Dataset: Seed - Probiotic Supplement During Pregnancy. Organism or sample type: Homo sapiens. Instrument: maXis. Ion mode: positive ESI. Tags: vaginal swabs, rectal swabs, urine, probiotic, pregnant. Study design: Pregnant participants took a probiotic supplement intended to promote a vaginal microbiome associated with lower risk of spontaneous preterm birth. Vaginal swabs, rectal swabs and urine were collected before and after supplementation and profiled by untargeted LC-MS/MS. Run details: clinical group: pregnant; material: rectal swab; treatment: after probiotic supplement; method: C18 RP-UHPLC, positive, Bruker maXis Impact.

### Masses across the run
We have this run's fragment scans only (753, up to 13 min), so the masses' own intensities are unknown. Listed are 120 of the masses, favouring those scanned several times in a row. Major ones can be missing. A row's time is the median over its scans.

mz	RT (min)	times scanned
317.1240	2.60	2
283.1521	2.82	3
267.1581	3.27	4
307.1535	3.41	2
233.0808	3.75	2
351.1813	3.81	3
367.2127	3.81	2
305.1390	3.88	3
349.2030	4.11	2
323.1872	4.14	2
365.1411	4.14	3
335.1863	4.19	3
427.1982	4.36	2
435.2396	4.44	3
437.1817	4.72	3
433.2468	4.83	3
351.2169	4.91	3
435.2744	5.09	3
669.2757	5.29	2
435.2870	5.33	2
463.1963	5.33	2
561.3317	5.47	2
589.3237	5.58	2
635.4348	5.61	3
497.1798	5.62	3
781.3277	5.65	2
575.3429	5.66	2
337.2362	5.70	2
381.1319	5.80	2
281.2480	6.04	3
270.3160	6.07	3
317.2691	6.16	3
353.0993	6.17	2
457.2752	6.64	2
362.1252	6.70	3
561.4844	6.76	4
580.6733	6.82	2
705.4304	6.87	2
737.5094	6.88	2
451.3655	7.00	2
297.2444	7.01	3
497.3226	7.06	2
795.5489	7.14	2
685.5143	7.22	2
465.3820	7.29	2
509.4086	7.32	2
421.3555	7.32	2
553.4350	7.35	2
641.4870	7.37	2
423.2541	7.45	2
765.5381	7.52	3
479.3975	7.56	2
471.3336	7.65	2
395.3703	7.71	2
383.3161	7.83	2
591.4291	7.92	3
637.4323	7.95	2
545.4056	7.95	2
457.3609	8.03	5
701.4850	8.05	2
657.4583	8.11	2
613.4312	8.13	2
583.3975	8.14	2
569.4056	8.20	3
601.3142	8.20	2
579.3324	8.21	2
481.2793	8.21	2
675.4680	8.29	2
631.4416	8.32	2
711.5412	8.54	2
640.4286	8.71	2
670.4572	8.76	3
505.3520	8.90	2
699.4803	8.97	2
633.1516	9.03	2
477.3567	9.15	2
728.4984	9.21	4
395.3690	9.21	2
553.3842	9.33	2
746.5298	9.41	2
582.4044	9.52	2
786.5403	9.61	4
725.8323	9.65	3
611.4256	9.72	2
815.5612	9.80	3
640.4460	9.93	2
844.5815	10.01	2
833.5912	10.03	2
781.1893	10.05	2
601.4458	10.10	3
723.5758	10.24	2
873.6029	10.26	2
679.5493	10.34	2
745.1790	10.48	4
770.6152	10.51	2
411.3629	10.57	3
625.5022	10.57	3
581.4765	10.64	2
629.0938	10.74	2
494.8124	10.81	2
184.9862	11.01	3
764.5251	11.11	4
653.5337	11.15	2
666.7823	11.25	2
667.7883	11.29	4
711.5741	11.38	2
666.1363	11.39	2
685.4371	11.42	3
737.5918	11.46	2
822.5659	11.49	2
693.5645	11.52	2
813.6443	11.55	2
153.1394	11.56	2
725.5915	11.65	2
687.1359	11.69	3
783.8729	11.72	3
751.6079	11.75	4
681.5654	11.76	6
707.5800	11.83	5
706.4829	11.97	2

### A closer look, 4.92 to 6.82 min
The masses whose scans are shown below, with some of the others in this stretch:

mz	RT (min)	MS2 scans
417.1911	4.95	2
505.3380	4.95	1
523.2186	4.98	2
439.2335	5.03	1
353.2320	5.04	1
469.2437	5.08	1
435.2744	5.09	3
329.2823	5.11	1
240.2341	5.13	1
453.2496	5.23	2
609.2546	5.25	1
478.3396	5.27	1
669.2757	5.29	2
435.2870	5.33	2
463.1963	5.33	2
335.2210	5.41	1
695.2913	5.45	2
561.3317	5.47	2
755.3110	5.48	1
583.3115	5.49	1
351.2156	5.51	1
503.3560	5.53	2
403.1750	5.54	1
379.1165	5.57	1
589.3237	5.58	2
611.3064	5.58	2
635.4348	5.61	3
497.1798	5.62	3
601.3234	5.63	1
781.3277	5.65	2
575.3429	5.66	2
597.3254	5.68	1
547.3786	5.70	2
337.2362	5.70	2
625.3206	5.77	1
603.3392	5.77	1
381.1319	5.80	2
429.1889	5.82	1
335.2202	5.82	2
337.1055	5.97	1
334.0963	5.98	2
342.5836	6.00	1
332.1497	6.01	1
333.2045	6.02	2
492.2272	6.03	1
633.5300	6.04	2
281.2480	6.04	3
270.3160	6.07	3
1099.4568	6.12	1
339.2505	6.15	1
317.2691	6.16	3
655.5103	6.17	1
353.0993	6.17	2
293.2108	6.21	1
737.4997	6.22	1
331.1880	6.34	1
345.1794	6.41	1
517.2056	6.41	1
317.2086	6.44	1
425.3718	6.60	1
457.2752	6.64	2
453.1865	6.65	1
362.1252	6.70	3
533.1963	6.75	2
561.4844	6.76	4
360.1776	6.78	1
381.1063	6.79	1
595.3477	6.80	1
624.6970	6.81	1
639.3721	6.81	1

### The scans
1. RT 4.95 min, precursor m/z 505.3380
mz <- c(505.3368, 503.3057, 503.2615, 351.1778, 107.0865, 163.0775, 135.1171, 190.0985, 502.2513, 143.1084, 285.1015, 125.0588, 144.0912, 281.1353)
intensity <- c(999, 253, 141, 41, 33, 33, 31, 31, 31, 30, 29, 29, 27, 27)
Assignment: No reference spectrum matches. No formula scored well. Low-mass fragments fit 143.1084 C8H15O2+, 107.0865 C8H11+.

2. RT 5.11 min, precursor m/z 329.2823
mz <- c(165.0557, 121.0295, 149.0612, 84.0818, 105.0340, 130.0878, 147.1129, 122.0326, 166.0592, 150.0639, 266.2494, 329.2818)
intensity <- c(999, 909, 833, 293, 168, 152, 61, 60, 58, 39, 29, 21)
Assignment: Likely formula C18H36N2O3 ([M+H]+, ion C18H37N2O3+). Estimated probability 0.72. Class: Carboxylic acids and derivatives.
Fragment ions: 84.0818 C5H10N+; 105.0340 C7H5O+; 121.0295 C7H5O2+; 130.0878 C6H12NO2+ loss of C12H25NO; 147.1129 C6H15N2O2+ loss of C12H22O; 149.0612 C9H9O2+; 329.2818 C18H37N2O3+ (precursor)
Chance of each structure for C18H36N2O3 [M+H]+: Lauroyl Lysine, CCCCCCCCCCCC(=O)NCCCCC(N)C(=O)O, p=9%; Lys-C12:0, CCCCCCCCCCCC(=O)NC(CCCCN)C(=O)O, p=7%; not listed, p=84%

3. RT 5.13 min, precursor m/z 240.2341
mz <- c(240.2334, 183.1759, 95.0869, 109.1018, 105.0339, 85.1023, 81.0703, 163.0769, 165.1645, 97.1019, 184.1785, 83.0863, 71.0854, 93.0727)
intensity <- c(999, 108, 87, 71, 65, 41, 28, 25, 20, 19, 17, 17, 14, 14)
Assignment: The ion is C15H30NO+. Estimated probability 1.00.
Fragment ions: 71.0854 C5H11+ loss of C10H19NO; 81.0703 C6H9+ loss of C9H21NO; 83.0863 C6H11+ loss of C9H19NO; 85.1023 C6H13+ loss of C9H17NO; 95.0869 C7H11+ loss of C8H19NO; 97.1019 C7H13+ loss of C8H17NO; 109.1018 C8H13+ loss of C7H17NO; 165.1645 C12H21+ loss of C3H9NO; 183.1759 C12H23O+ loss of C3H7N; 240.2334 C15H30NO+ (precursor)

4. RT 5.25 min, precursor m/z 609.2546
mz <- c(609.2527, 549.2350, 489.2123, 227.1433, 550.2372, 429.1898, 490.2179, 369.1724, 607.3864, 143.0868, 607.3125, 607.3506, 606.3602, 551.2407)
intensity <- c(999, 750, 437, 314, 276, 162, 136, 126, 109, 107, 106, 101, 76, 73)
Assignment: Likely formula C28H42O13 ([M+Na]+, ion C28H42NaO13+). A better scan would help confirm this. Estimated probability 0.90.
Fragment ions: 143.0868 C11H11+; 369.1724 C15H29O10+; 429.1898 C22H30NaO7+ loss of C6H12O6; 609.2527 C28H42NaO13+ (precursor)

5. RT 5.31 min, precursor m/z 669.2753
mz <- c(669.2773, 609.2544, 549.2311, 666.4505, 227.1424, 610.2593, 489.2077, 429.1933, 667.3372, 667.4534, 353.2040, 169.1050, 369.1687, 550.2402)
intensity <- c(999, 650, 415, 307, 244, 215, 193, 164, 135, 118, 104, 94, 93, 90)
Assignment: Ion formula probably C30H46NaO15+. A better scan would help confirm this. Estimated probability 0.70.
Fragment ions: 369.1687 C20H26NaO5+; 489.2077 C24H34NaO9+ loss of C6H12O6; 669.2773 C30H46NaO15+ (precursor)

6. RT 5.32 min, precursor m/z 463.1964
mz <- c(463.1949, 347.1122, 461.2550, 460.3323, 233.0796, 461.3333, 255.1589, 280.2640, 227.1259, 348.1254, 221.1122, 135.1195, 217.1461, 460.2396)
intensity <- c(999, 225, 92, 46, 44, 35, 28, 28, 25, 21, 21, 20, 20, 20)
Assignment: Likely formula C22H32O9 ([M+Na]+, ion C22H32NaO9+). A better scan would help confirm this. Estimated probability 0.81.
Fragment ions: 217.1461 C11H21O4+; 347.1122 C16H20NaO7+ loss of C6H12O2; 463.1949 C22H32NaO9+ (precursor)

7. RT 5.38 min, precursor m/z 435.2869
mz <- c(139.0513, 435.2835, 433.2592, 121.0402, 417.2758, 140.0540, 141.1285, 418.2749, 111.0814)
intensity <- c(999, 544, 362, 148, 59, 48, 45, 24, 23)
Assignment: Likely formula C24H38N2O5 ([M+H]+, ion C24H39N2O5+). Estimated probability 0.71.
Fragment ions: 121.0402 C6H5N2O+; 139.0513 C6H7N2O2+; 141.1285 C9H17O+; 417.2758 C24H37N2O4+ loss of H2O; 435.2835 C24H39N2O5+ (precursor)

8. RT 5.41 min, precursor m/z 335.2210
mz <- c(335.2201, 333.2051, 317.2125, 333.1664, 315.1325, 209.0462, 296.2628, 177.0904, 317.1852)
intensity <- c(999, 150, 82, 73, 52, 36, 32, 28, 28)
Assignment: Ion formula probably C18H32NaO4+. A better scan would help confirm this.

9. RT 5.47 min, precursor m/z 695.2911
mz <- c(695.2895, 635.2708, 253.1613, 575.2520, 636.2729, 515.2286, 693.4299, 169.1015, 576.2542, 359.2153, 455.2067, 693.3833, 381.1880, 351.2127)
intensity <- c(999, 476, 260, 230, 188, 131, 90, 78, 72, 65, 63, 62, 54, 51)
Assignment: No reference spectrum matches. No formula scored well. Precursor loses C2H4O2 to 635.2708, C6H12O6 to 515.2286.

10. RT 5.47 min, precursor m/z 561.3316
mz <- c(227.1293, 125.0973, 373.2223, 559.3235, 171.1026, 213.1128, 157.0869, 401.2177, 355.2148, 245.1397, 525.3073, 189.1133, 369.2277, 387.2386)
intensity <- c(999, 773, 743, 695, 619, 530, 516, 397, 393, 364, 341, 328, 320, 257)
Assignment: Ion formula probably C28H49O11+.
Fragment ions: 125.0973 C8H13O+; 157.0869 C8H13O3+; 171.1026 C9H15O3+; 189.1133 C9H17O4+; 213.1128 C11H17O4+; 227.1293 C12H19O4+; 245.1397 C12H21O5+; 355.2148 C19H31O6+; 369.2277 C20H33O6+ loss of C8H16O5; 373.2223 C19H33O7+ loss of C9H16O4; 387.2386 C20H35O7+ loss of C8H14O4; 401.2177 C20H33O8+ loss of C8H16O3; 525.3073 C28H45O9+ loss of 2 H2O

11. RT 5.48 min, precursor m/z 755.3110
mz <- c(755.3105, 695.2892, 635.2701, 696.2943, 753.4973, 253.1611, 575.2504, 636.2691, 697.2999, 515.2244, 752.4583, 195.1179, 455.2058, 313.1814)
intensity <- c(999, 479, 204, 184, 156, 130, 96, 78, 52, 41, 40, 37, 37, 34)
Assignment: Ion formula probably C34H52NaO17+. Estimated probability 0.67.
Fragment ions: 195.1179 C15H15+; 253.1611 C18H21O+; 515.2244 C26H36NaO9+; 695.2892 C32H48NaO15+ loss of C2H4O2; 755.3105 C34H52NaO17+ (precursor)

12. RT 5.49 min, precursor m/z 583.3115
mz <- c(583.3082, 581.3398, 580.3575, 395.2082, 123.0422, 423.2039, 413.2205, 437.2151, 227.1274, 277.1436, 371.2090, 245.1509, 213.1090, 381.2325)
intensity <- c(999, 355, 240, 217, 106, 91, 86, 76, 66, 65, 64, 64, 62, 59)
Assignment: Ion formula probably C28H48NaO11+. Another ion of the same compound would help confirm this. Estimated probability 0.75.
Fragment ions: 123.0422 C5H8NaO2+; 213.1090 C9H18NaO4+; 245.1509 C14H22NaO2+; 413.2205 C21H33O8+ loss of C7H15NaO3; 423.2039 C20H32NaO8+ loss of C8H16O3; 437.2151 C21H34NaO8+ loss of C7H14O3; 583.3082 C28H48NaO11+ (precursor)

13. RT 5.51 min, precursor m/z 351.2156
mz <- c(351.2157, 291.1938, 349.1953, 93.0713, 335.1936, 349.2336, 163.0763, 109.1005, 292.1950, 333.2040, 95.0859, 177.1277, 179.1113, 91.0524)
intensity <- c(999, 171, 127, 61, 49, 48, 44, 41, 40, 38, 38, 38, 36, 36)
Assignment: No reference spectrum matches. Ranked ion formulas (unconfirmed): C18H32NaO5+, score 0.13. Precursor loses H2O to 333.2040, C2H4O2 to 291.1938. Low-mass fragments fit 93.0713 C7H9+.

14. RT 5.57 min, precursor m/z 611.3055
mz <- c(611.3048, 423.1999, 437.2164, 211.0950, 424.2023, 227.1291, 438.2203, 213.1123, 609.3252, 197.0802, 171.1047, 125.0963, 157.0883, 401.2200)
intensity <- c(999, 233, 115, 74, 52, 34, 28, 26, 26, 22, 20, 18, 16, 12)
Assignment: Ion formula probably C29H48NaO12+.
Fragment ions: 125.0963 C8H13O+; 227.1291 C12H19O4+; 611.3048 C29H48NaO12+ (precursor)

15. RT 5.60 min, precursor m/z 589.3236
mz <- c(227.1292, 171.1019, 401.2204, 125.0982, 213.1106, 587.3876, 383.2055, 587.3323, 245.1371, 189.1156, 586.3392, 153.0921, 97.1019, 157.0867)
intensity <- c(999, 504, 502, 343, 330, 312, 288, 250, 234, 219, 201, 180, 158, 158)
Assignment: Ion formula probably C29H49O12+.
Fragment ions: 97.1019 C7H13+; 153.0921 C9H13O2+; 157.0867 C8H13O3+; 171.1019 C9H15O3+; 213.1106 C11H17O4+; 227.1292 C12H19O4+; 245.1371 C12H21O5+; 383.2055 C20H31O7+; 401.2204 C20H33O8+ loss of C9H16O4

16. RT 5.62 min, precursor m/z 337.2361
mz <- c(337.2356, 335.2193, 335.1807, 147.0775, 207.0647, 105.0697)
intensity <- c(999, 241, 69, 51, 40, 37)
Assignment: Ion formula probably C18H34NaO4+.

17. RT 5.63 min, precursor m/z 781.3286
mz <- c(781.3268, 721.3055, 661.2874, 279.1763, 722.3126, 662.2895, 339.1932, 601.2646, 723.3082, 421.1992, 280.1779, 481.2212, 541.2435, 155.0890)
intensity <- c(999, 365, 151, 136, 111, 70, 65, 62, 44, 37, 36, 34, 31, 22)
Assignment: Likely formula C36H54O17 ([M+Na]+, ion C36H54NaO17+). Estimated probability 0.84.
Fragment ions: 279.1763 C20H23O+; 601.2646 C30H42NaO11+ loss of C6H12O6; 721.3055 C34H50NaO15+ loss of C2H4O2; 781.3268 C36H54NaO17+ (precursor)

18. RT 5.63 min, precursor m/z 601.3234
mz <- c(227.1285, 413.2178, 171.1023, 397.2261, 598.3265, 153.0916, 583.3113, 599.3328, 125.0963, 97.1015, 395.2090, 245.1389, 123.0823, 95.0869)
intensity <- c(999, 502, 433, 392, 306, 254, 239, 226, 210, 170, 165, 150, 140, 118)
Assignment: Ion formula probably C30H49O12+. Estimated probability 0.58.
Fragment ions: 95.0869 C7H11+; 97.1015 C7H13+; 123.0823 C8H11O+; 125.0963 C8H13O+; 153.0916 C9H13O2+; 171.1023 C9H15O3+; 227.1285 C12H19O4+; 245.1389 C12H21O5+; 395.2090 C21H31O7+; 397.2261 C21H33O7+; 413.2178 C21H33O8+ loss of C9H16O4; 583.3113 C30H47O11+ loss of H2O

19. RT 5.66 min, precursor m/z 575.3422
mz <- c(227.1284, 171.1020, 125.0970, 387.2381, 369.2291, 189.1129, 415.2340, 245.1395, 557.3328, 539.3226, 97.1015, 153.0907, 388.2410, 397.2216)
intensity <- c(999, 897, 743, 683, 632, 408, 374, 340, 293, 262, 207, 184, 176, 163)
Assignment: Ion formula probably C29H51O11+.
Fragment ions: 97.1015 C7H13+; 125.0970 C8H13O+; 153.0907 C9H13O2+; 171.1020 C9H15O3+; 189.1129 C9H17O4+; 227.1284 C12H19O4+; 245.1395 C12H21O5+; 369.2291 C20H33O6+; 387.2381 C20H35O7+ loss of C9H16O4; 397.2216 C21H33O7+ loss of C8H18O4; 415.2340 C21H35O8+ loss of C8H16O3; 539.3226 C29H47O9+ loss of 2 H2O; 557.3328 C29H49O10+ loss of H2O

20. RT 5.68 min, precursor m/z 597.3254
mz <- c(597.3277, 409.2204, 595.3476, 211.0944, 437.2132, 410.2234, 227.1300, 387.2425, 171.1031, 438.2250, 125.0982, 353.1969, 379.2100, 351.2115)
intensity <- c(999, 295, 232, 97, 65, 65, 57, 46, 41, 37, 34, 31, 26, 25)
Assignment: Ion formula probably C29H50NaO11+.
Fragment ions: 171.1031 C9H15O3+; 227.1300 C12H19O4+; 351.2115 C18H32NaO5+; 387.2425 C20H35O7+; 437.2132 C21H34NaO8+ loss of C8H16O3; 597.3277 C29H50NaO11+ (precursor)

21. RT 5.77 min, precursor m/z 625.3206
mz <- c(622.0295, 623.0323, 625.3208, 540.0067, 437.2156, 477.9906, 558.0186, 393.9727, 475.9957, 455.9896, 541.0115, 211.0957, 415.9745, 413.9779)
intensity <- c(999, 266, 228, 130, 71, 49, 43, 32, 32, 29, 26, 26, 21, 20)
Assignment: Ion formula probably C30H50NaO12+. Another ion of the same compound would help confirm this. Some main peaks are unassigned, so the spectrum may be mixed.

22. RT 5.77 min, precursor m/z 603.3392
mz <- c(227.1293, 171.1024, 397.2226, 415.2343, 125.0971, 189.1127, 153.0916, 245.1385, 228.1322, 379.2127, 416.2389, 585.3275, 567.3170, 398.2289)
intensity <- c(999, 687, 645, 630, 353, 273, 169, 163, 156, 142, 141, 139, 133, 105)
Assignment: Ion formula probably C30H51O12+.
Fragment ions: 125.0971 C8H13O+; 153.0916 C9H13O2+; 171.1024 C9H15O3+; 189.1127 C9H17O4+; 227.1293 C12H19O4+; 245.1385 C12H21O5+; 379.2127 C21H31O6+; 397.2226 C21H33O7+; 415.2343 C21H35O8+ loss of C9H16O4; 567.3170 C30H47O10+ loss of 2 H2O; 585.3275 C30H49O11+ loss of H2O

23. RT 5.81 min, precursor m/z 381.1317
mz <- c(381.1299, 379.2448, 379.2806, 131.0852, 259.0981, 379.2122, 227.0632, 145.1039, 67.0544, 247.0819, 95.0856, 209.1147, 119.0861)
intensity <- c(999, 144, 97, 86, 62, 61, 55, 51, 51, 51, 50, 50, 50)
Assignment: Ion formula probably C20H22NaO6+. A better scan would help confirm this.

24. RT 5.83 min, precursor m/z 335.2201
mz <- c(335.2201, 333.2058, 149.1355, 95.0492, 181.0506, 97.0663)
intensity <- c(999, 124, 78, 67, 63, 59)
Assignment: Ion formula probably C20H31O4+.

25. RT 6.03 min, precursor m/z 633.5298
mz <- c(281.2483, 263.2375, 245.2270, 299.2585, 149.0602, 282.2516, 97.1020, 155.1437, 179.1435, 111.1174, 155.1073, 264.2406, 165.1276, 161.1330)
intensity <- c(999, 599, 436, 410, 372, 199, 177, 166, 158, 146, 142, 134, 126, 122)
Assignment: The ion is C36H73O8+. Estimated probability 0.99. Class: Fatty Acyls.
Fragment ions: 97.1020 C7H13+; 111.1174 C8H15+; 149.0602 C9H9O2+; 155.1073 C9H15O2+; 155.1437 C10H19O+; 161.1330 C12H17+; 165.1276 C11H17O+; 179.1435 C12H19O+; 245.2270 C18H29+; 263.2375 C18H31O+; 281.2483 C18H33O2+; 299.2585 C18H35O3+

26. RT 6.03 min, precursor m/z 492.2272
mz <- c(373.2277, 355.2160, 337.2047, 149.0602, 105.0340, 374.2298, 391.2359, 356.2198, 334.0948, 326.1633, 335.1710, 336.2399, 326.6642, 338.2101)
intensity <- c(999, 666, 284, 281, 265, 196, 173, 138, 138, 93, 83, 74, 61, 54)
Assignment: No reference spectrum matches. Ranked ion formulas (unconfirmed): C22H38NO9S+, score 0.09.

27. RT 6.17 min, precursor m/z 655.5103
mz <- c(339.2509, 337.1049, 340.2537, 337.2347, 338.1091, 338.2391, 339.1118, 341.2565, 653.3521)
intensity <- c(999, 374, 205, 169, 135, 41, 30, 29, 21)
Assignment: The ion is C36H72NaO8+. Estimated probability 0.98.

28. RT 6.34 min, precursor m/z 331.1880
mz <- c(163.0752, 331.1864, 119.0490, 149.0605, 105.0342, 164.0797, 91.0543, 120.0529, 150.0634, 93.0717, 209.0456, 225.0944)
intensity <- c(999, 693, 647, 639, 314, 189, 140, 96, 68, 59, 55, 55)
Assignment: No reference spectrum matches. Ranked ion formulas (unconfirmed): C15H27N2O6+, score 0.15. Low-mass fragments fit 93.0717 C7H9+.

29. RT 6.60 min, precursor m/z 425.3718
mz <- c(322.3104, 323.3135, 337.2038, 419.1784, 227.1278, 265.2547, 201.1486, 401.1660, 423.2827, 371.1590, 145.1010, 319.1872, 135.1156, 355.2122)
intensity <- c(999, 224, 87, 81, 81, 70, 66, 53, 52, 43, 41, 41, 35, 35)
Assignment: Tentatively CCCCCCCCC=CCCCCCCCC(=O)NCCC[N+](C)(C)CC(=O)[O-] or a related isomer (C25H48N2O3, [M+H]+). Estimated probability 0.61.
Fragment ions: 145.1010 C11H13+; 201.1486 C11H21O3+; 265.2547 C18H33O+ loss of C7H16N2O2; 322.3104 C21H40NO+ loss of C4H9NO2

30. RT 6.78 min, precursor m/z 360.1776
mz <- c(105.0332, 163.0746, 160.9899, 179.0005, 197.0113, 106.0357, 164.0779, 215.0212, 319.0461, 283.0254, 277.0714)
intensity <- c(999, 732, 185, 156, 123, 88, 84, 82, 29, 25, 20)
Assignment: Tentatively Di(propylene glycol) dibenzoate, CC(COCC(C)OC(=O)c1ccccc1)OC(=O)c1ccccc1 (C20H22O5, [M+NH4]+). Estimated probability 0.60. Class: Benzene and substituted derivatives.
Fragment ions: 105.0332 C7H5O+; 163.0746 C10H11O2+ loss of C10H15NO3
Chance of each structure for C20H22O5 [M+NH4]+: Di(propylene glycol) dibenzoate, CC(COCC(C)OC(=O)c1ccccc1)OC(=O)c1ccccc1, p=60%; 2-(2-benzoyloxypropoxy)propyl benzoate, CC(COC(=O)c1ccccc1)OCC(C)OC(=O)c1ccccc1, p=14%; 2-(1-benzoyloxypropan-2-yloxy)propyl benzoate, CC(COC(=O)c1ccccc1)OC(C)COC(=O)c1ccccc1, p=6%; 3-(3-benzoyloxypropoxy)propyl benzoate, O=C(OCCCOCCCOC(=O)c1ccccc1)c1ccccc1, p=4%; not listed, p=16%

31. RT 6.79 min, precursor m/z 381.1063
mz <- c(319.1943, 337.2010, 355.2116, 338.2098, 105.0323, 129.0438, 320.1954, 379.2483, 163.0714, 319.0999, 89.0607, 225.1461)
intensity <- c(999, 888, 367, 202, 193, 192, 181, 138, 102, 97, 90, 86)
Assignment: Comes out with scan 30, and together they fit one molecule, C20H22O5, as [M+NH4]+ there and [M+K]+ here. The ion is then C20H22KO5+.

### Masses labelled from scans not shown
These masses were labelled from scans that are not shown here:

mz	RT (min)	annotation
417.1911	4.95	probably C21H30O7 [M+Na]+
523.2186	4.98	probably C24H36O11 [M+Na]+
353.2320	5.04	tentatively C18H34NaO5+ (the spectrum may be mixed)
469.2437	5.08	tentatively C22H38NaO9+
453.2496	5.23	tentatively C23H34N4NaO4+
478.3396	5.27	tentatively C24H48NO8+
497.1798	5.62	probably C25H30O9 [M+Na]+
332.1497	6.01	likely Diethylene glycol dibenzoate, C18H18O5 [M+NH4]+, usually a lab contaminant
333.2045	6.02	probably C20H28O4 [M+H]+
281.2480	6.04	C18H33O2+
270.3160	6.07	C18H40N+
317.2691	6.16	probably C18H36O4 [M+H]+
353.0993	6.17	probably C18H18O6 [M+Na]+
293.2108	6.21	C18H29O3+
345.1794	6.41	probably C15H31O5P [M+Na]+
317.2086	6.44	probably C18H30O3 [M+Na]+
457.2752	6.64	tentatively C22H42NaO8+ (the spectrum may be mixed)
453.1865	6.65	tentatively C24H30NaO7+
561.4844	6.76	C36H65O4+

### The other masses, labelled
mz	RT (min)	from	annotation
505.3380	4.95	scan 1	unassigned
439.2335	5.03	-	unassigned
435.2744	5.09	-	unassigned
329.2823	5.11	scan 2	probably C18H36N2O3 [M+H]+
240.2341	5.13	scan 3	C15H30NO+
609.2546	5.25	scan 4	probably C28H42O13 [M+Na]+
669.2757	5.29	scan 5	tentatively C30H46NaO15+
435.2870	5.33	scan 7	probably C24H38N2O5 [M+H]+
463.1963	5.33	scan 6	probably C22H32O9 [M+Na]+
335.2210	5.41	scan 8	tentatively C18H32NaO4+
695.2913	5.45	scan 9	unassigned
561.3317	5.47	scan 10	tentatively C28H49O11+
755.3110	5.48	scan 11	tentatively C34H52NaO17+
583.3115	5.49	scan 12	tentatively C28H48NaO11+
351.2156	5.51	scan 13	unassigned
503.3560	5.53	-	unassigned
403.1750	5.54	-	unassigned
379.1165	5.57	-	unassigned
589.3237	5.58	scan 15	tentatively C29H49O12+
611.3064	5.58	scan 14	tentatively C29H48NaO12+
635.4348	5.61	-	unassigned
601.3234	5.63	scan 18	tentatively C30H49O12+
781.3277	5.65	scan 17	probably C36H54O17 [M+Na]+
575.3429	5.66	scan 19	tentatively C29H51O11+
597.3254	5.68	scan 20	tentatively C29H50NaO11+
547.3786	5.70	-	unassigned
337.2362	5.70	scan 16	tentatively C18H34NaO4+
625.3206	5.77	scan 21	tentatively C30H50NaO12+ (the spectrum may be mixed)
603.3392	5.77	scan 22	tentatively C30H51O12+
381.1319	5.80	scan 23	tentatively C20H22NaO6+
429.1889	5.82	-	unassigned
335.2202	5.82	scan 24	tentatively C20H31O4+
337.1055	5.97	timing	probably [M+Na]+ of the molecule that gives 332.1497 (likely Diethylene glycol dibenzoate), usually a lab contaminant
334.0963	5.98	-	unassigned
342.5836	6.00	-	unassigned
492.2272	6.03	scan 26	unassigned
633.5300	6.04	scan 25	C36H73O8+
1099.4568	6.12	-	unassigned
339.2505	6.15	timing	probably [M+Na]+ of the molecule that gives 317.2691 (C18H36O4)
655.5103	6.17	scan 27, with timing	probably [2M+Na]+ of the molecule that gives 317.2691 (C18H36O4)
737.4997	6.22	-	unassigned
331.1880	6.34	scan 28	unassigned
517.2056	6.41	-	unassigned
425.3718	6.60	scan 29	tentatively CCCCCCCCC=CCCCCCCCC(=O)NCCC[N+](C)(C)CC(=O)[O-] or an isomer, C25H48N2O3 [M+H]+, usually a lab contaminant
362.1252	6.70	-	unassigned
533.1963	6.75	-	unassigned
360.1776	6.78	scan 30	tentatively Di(propylene glycol) dibenzoate, C20H22O5 [M+NH4]+, usually a lab contaminant
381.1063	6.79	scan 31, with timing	probably [M+K]+ of the molecule that gives 360.1776 (tentatively Di(propylene glycol) dibenzoate), usually a lab contaminant
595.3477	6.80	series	likely a PEG-type polymer or detergent, one of a series 44.026 Da apart in neutral mass
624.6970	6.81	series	likely a PEG-type polymer or detergent, one of a series 44.026 Da apart in neutral mass
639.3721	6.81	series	likely a PEG-type polymer or detergent, one of a series 44.026 Da apart in neutral mass

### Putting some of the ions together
- At 6.01 min, 2 masses probably come from one molecule, likely Diethylene glycol dibenzoate (C18H18O5), usually a lab contaminant: 332.1497 [M+NH4]+ and 337.1055 [M+Na]+.
- At 6.16 min, 3 masses probably come from one molecule, C18H36O4: 317.2691 [M+H]+, 339.2505 [M+Na]+ and 655.5103 [2M+Na]+.
- At 6.78 min, 2 masses probably come from one molecule, tentatively Di(propylene glycol) dibenzoate (C20H22O5), usually a lab contaminant: 360.1776 [M+NH4]+ and 381.1063 [M+K]+.